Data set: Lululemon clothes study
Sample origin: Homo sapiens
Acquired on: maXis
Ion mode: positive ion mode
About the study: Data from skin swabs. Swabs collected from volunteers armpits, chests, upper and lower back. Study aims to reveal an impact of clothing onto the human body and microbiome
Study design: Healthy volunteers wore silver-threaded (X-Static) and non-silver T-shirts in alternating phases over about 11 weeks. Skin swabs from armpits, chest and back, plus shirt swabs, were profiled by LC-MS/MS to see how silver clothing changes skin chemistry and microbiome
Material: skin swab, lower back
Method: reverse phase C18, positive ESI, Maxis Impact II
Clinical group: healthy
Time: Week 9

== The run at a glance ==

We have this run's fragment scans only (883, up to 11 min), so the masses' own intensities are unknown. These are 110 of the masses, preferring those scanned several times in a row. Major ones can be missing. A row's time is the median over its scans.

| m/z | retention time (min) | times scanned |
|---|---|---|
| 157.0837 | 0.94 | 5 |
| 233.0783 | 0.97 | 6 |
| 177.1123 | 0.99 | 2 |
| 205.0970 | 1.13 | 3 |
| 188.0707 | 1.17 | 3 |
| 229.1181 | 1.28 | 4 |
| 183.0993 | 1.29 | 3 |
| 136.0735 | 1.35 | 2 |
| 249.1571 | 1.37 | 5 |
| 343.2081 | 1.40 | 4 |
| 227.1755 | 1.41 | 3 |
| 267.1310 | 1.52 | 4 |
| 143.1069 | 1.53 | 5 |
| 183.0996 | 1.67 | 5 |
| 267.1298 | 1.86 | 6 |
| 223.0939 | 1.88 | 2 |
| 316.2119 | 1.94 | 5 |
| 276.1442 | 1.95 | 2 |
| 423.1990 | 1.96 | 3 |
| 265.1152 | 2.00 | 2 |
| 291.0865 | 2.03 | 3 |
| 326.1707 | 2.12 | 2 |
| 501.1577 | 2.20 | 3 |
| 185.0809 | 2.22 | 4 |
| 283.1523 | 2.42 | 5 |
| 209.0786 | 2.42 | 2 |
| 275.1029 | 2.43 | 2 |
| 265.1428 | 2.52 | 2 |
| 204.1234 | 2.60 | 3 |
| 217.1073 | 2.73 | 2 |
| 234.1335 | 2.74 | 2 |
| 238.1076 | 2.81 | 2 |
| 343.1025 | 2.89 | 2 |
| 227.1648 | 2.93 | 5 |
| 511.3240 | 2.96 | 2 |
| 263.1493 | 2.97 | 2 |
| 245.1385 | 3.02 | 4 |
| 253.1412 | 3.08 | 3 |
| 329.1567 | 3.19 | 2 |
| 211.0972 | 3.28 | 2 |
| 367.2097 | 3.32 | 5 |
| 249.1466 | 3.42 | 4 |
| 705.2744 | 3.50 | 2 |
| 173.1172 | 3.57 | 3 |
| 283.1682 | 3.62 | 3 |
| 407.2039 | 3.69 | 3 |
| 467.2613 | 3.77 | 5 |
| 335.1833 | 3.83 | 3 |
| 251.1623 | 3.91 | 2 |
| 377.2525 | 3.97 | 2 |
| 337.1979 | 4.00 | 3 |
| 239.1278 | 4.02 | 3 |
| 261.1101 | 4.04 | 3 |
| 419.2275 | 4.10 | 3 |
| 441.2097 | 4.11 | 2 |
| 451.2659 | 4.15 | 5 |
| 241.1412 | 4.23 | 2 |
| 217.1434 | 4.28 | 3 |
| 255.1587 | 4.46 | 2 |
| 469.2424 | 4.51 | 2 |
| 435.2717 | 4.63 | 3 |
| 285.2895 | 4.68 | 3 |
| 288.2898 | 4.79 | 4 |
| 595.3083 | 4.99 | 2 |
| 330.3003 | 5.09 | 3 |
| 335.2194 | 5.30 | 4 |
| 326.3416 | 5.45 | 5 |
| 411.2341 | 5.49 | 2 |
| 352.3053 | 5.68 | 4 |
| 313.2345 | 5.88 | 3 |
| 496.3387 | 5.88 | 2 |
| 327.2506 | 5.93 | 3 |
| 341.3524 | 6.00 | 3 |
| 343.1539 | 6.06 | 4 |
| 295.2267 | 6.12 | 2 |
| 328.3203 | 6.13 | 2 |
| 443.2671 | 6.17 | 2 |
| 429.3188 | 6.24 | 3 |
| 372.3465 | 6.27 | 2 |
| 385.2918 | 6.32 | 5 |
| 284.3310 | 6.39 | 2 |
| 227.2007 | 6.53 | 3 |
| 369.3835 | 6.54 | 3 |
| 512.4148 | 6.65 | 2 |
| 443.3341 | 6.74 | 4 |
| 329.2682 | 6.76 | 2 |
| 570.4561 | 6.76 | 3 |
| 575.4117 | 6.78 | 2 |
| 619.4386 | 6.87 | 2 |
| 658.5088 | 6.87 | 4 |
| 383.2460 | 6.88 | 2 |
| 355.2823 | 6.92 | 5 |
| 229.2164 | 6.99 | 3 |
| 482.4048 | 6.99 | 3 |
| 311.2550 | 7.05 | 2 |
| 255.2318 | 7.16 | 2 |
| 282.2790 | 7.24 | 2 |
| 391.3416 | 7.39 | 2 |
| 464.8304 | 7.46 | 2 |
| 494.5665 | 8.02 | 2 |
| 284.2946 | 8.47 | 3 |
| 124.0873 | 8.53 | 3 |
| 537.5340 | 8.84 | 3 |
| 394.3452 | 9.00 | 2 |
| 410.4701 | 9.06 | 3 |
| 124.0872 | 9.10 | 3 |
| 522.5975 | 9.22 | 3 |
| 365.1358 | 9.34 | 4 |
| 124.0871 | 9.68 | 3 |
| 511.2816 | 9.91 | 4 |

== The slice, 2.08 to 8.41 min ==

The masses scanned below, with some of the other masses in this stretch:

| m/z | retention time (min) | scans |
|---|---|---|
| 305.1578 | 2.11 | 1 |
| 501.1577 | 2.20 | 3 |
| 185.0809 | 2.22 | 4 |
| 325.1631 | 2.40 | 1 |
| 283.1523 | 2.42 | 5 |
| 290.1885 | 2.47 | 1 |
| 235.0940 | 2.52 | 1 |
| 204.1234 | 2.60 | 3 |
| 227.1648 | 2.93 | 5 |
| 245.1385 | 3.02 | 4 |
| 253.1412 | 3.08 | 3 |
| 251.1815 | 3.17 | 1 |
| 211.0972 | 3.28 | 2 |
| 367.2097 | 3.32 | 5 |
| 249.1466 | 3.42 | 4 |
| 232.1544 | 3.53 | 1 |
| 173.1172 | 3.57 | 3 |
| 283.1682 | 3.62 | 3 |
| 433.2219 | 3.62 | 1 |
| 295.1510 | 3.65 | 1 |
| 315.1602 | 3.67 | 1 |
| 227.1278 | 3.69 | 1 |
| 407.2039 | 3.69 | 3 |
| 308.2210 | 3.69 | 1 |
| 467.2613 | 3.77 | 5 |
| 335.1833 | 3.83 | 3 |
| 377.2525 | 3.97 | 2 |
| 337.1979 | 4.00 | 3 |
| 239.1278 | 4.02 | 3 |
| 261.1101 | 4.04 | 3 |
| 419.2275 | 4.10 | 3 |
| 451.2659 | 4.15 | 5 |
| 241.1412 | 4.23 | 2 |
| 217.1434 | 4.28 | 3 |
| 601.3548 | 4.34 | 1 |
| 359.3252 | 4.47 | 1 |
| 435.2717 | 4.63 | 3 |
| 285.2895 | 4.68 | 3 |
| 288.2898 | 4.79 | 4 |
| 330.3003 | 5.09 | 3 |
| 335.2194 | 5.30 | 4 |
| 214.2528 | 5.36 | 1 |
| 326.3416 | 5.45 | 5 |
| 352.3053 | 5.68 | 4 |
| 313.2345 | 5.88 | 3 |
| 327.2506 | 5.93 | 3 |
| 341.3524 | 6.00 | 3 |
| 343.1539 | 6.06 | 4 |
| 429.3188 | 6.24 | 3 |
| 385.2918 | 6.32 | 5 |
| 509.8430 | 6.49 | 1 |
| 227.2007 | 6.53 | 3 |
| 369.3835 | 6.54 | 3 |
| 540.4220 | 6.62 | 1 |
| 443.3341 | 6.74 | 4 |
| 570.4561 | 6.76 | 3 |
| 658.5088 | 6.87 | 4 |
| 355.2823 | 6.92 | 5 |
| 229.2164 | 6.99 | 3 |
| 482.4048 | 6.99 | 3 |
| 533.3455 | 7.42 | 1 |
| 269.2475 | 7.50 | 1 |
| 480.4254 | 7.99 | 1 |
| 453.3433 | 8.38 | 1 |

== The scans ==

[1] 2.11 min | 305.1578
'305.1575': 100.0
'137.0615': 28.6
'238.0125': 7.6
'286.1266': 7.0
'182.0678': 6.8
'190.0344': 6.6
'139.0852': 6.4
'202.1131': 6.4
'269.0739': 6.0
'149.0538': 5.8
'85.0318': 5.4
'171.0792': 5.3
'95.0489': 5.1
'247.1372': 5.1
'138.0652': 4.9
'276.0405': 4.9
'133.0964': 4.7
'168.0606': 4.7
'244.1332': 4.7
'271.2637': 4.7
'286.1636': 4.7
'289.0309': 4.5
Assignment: Tentative composition C12H26NaO7+. Another ion of the same compound would help confirm this.

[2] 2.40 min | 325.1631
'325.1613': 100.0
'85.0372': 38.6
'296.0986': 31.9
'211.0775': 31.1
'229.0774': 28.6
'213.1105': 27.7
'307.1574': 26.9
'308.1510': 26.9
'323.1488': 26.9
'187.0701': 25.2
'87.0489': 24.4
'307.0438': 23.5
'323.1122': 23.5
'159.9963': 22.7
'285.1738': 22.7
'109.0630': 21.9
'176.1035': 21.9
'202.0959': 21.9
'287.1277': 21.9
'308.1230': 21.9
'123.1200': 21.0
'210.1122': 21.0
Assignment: Unknown.

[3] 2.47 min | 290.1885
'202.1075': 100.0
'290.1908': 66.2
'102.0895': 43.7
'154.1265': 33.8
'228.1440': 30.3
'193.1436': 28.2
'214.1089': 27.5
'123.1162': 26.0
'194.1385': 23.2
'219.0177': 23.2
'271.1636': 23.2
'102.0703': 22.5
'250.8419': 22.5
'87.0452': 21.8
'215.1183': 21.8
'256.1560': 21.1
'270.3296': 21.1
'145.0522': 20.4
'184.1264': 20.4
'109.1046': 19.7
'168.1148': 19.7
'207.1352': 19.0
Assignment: Small ions: 87.0452 C4H7O2+.

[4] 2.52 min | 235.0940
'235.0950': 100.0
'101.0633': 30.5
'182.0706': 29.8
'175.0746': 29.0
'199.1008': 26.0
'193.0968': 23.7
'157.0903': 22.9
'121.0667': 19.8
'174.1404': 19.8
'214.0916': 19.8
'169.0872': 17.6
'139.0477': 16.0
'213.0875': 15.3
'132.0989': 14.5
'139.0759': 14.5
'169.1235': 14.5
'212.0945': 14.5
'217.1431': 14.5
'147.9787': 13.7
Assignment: Tentative composition C11H16NaO4+. This spectrum alone may not be enough to confirm it.

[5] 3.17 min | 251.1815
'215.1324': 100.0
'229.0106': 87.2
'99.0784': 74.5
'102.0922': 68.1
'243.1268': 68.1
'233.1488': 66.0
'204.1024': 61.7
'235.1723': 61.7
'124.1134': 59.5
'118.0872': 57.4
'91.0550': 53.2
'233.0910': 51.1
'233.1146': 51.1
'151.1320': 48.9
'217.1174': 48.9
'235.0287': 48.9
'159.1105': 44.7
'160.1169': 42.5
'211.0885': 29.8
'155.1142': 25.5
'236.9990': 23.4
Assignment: Mass differences fit C3H9NO2 to 160.1169. Small ions: 118.0872 C5H12NO2+.

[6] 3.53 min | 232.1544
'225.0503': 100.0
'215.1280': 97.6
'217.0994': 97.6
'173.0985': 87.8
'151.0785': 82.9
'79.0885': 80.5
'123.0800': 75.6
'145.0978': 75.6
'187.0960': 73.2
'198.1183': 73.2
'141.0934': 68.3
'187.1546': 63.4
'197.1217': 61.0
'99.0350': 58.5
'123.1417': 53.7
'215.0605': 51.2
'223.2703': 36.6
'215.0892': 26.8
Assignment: Tentative composition C11H22NO4+. This scan alone may not settle the call. Much of the strong signal is not assigned to this ion.

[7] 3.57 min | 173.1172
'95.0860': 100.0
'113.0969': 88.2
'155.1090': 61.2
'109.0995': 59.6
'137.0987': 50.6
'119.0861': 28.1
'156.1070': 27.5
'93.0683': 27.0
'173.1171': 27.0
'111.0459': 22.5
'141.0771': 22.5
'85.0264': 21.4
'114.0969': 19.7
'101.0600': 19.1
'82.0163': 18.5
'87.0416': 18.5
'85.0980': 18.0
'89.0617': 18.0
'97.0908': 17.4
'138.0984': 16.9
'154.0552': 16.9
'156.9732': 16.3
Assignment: Ion formula C9H17O3+; adduct and structure open. This scan alone may not settle the call.

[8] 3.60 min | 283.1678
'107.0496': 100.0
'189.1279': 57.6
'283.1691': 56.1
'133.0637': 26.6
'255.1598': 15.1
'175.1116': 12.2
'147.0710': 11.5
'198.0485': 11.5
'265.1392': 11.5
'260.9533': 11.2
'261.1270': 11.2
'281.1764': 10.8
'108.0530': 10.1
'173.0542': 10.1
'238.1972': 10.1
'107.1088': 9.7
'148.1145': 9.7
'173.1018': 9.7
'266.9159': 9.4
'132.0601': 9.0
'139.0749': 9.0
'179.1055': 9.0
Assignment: Tentative composition C19H23O2+.
Possible structures for C19H22O2 [M+H]+ (probability): 4-[1-(4-hydroxyphenyl)-3-methylcyclohexyl]phenol, CC1CCCC(c2ccc(O)cc2)(c2ccc(O)cc2)C1: 0.04 | Mestilbol, CCC(=C(CC)c1ccc(OC)cc1)c1ccc(O)cc1: 0.03 | 4-[1-(4-hydroxyphenyl)-4-methylcyclohexyl]phenol, CC1CCC(c2ccc(O)cc2)(c2ccc(O)cc2)CC1: 0.03 | something else: 0.90
Assigned peaks: 283.1691 C19H23O2+ (precursor) | 189.1279 C13H17O+ (C6H6O lost) | 179.1055 C11H15O2+ (C8H8 lost) | 175.1116 C12H15O+ (C7H8O lost) | 139.0749 C8H11O2+ (C11H12 lost) | 133.0637 C9H9O+ (C10H14O lost) | 107.0496 C7H7O+ (C12H16O lost)

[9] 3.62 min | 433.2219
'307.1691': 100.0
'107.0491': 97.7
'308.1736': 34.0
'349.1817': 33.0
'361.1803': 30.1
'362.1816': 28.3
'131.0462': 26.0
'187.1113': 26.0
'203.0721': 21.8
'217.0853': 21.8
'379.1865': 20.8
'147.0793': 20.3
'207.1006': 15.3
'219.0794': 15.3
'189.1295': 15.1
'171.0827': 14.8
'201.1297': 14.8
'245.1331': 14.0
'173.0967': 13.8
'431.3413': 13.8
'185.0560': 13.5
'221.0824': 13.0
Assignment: Tentative composition C24H33O7+.
Possible structures for C24H32O7 [M+H]+ (probability): CCOC(=O)OC1(C(=O)CO)CCC2C3CCC4=CC(=O)C=CC4(C)C3C(O)CC21C: 0.14 | Oc1ccc(CCCCC(CCc2ccc(O)cc2)OC2OCC(O)C(O)C2O)cc1: 0.04 | something else: 0.82
Assigned peaks: 379.1865 C24H27O4+ (3 H2O lost) | 361.1803 C24H25O3+ | 349.1817 C23H25O3+ | 307.1691 C21H23O2+ | 221.0824 C12H13O4+ | 219.0794 C16H11O+ | 217.0853 C13H13O3+ | 207.1006 C12H15O3+ | 203.0721 C12H11O3+ | 201.1297 C14H17O+ | 189.1295 C13H17O+ | 187.1113 C13H15O+ | 173.0967 C12H13O+ | 147.0793 C10H11O+ | 107.0491 C7H7O+

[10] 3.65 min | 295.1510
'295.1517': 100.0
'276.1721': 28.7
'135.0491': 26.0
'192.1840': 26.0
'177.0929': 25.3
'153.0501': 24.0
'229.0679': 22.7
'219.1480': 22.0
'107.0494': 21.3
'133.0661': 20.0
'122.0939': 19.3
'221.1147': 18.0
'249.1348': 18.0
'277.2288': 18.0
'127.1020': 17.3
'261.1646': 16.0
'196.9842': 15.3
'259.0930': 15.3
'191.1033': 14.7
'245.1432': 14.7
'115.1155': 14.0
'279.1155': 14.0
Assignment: Tentative composition C16H23O5+. This scan alone may not settle the call. Much of the strong signal is not assigned to this ion.

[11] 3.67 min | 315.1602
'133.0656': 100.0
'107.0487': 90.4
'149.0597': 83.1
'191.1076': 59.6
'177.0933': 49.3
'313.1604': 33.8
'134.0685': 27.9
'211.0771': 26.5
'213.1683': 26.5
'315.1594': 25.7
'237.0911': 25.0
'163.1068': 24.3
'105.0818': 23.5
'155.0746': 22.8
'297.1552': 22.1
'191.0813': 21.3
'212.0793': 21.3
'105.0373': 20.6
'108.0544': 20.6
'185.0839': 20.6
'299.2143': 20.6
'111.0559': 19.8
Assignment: C19H23O4+; most likely C19H22O4 as [M+H]+. No structure assigned. Much of the strong signal is not assigned to this ion.

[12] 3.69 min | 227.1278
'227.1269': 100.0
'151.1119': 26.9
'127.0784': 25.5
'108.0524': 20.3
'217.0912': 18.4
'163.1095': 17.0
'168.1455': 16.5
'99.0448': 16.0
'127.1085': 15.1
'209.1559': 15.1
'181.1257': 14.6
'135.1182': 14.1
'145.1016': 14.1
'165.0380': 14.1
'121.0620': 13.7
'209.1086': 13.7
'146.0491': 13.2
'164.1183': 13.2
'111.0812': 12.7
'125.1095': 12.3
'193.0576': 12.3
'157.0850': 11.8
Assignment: Tentative composition C12H19O4+.

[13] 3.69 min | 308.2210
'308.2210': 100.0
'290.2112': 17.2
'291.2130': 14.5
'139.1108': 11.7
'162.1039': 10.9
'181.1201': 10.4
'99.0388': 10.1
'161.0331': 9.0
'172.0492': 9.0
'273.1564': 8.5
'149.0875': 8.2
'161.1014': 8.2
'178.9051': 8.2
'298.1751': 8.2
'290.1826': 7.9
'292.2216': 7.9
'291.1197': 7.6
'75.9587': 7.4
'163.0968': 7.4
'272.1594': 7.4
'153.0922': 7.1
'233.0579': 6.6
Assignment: Tentative composition C18H30NO3+.

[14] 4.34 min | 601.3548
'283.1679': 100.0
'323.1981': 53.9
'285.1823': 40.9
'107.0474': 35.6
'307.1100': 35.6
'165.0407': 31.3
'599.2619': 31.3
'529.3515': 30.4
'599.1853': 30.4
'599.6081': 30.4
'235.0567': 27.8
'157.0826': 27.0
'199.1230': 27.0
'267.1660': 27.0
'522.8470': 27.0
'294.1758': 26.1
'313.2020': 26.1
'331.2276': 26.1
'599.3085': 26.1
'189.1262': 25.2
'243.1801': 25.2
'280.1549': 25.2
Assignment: No confident match or formula.

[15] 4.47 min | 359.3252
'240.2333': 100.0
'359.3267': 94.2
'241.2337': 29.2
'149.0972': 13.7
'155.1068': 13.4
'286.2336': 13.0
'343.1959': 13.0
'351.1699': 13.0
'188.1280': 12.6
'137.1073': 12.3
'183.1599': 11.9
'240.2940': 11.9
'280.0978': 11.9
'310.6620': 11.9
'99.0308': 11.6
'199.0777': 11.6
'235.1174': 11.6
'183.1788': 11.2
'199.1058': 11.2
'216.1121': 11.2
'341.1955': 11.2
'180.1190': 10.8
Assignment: Ion formula C20H43N2O3+; adduct and structure open. This scan alone may not settle the call.

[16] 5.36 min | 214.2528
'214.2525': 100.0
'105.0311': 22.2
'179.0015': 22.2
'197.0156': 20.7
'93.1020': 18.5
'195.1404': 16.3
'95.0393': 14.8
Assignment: Tentative composition C14H32N+.

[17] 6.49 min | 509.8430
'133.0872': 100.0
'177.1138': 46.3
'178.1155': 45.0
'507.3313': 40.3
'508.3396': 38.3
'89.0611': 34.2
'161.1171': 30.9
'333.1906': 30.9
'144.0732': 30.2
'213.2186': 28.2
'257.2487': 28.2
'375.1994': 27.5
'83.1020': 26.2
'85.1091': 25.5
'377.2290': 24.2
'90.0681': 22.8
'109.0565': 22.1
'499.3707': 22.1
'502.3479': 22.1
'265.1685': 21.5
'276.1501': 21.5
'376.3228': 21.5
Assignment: Small ions: 89.0611 C4H9O2+.

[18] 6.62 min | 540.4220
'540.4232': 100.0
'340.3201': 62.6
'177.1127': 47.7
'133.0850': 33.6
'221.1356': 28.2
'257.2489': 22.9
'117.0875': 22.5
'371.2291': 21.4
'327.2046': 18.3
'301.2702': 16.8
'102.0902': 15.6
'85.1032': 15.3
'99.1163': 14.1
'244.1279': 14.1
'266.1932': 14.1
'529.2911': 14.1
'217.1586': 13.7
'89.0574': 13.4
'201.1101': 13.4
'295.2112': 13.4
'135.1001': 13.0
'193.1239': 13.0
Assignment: Small ions: 135.1001 C6H15O3+, 99.1163 C7H15+.

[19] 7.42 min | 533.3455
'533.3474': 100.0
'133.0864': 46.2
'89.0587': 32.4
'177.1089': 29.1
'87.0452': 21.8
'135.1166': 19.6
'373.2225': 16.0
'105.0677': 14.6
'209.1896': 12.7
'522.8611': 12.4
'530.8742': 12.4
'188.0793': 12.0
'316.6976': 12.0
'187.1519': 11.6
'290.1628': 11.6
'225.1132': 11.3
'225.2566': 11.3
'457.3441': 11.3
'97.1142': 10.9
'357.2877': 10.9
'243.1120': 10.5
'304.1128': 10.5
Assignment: Small ions: 89.0587 C4H9O2+, 87.0452 C4H7O2+.

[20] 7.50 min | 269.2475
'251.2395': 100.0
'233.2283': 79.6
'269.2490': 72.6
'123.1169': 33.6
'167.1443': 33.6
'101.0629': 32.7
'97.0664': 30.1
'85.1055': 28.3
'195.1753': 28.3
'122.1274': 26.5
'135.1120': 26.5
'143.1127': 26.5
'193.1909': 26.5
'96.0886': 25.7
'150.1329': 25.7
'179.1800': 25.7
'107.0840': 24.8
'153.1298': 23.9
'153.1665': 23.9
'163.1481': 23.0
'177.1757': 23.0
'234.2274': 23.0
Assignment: Tentative composition C17H33O2+. Much of the strong signal is not assigned to this ion.

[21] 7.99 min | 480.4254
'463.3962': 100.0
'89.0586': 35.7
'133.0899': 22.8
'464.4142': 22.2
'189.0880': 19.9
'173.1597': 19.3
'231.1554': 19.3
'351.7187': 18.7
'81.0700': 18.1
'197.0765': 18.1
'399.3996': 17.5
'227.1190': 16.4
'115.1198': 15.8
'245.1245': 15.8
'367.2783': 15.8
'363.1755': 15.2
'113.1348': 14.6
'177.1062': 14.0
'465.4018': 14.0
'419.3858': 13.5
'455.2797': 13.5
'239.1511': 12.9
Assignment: Mass differences fit NH3 to 463.3962. Small ions: 89.0586 C4H9O2+.

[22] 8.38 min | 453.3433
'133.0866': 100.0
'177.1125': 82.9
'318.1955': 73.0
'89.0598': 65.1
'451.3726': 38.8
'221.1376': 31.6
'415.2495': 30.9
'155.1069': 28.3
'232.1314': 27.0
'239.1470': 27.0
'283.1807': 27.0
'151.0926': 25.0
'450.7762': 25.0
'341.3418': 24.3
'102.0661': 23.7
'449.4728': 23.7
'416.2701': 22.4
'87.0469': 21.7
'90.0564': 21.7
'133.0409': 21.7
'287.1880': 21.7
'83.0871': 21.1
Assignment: Small ions: 90.0564 C3H8NO2+, 89.0598 C4H9O2+, 83.0871 C6H11+.

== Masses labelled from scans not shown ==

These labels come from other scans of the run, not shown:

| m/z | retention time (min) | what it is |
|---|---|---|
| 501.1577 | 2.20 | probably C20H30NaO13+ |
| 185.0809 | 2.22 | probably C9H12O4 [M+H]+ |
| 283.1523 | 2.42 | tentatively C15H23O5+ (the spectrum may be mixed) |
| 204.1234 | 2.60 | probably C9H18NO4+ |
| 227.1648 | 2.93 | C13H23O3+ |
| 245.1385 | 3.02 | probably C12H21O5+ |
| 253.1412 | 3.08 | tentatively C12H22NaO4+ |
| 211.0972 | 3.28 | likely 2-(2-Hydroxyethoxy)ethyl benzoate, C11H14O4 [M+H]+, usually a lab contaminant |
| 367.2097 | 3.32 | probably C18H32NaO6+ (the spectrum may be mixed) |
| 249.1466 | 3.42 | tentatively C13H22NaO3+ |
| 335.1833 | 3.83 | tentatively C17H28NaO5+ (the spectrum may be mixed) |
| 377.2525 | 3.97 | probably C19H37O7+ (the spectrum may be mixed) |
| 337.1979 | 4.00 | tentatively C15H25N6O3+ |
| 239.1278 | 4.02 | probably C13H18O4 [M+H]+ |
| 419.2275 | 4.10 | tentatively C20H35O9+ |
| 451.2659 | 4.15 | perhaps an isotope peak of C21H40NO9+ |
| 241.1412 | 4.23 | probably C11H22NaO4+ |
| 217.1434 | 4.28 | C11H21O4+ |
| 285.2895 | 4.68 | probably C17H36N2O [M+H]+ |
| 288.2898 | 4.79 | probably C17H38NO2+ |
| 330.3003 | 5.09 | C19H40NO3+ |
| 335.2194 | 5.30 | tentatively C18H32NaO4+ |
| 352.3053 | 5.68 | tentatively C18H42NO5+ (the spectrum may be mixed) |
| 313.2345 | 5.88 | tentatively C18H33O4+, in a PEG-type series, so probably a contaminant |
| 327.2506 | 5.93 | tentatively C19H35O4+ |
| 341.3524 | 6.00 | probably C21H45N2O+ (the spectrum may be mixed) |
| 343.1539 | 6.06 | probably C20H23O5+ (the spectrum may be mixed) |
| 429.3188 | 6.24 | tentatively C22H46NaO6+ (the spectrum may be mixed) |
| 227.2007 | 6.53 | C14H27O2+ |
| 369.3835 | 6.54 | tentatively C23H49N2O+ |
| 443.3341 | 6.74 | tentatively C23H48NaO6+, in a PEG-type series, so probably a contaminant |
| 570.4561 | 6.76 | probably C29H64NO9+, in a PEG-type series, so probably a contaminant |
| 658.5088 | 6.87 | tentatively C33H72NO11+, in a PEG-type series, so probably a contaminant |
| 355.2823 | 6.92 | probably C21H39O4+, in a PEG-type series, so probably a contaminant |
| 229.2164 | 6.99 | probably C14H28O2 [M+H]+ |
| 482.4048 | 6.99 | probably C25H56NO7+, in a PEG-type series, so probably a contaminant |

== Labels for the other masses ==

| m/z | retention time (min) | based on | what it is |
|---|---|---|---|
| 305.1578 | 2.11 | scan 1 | tentatively C12H26NaO7+ |
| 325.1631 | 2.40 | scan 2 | unlabelled |
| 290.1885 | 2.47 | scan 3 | unlabelled |
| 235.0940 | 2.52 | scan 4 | tentatively C11H16NaO4+ |
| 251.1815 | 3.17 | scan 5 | unlabelled |
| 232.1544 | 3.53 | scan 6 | tentatively C11H22NO4+ (the spectrum may be mixed) |
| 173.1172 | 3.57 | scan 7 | probably C9H17O3+ |
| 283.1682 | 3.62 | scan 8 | tentatively C19H23O2+ |
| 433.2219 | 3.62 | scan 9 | tentatively C24H33O7+ |
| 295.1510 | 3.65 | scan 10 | tentatively C16H23O5+ (the spectrum may be mixed) |
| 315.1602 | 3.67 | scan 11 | probably C19H22O4 [M+H]+ (the spectrum may be mixed) |
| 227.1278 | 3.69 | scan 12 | tentatively C12H19O4+ |
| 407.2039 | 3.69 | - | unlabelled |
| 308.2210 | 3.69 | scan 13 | tentatively C18H30NO3+ |
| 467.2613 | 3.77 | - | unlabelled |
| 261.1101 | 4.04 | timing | probably [M+Na]+ of the molecule that gives 239.1278 (C13H18O4) |
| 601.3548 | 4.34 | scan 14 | unlabelled |
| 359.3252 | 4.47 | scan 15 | probably C20H43N2O3+ |
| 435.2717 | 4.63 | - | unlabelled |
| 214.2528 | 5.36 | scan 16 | tentatively C14H32N+ |
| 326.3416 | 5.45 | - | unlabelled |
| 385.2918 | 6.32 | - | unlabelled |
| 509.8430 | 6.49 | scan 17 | unlabelled |
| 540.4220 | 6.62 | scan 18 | unlabelled |
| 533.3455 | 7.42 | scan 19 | unlabelled |
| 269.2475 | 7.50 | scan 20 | tentatively C17H33O2+ (the spectrum may be mixed) |
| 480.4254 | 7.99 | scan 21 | unlabelled |
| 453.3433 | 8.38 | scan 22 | unlabelled |

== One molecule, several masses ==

- At 4.02 min, 2 masses probably come from one molecule, C13H18O4: 239.1278 [M+H]+ and 261.1101 [M+Na]+.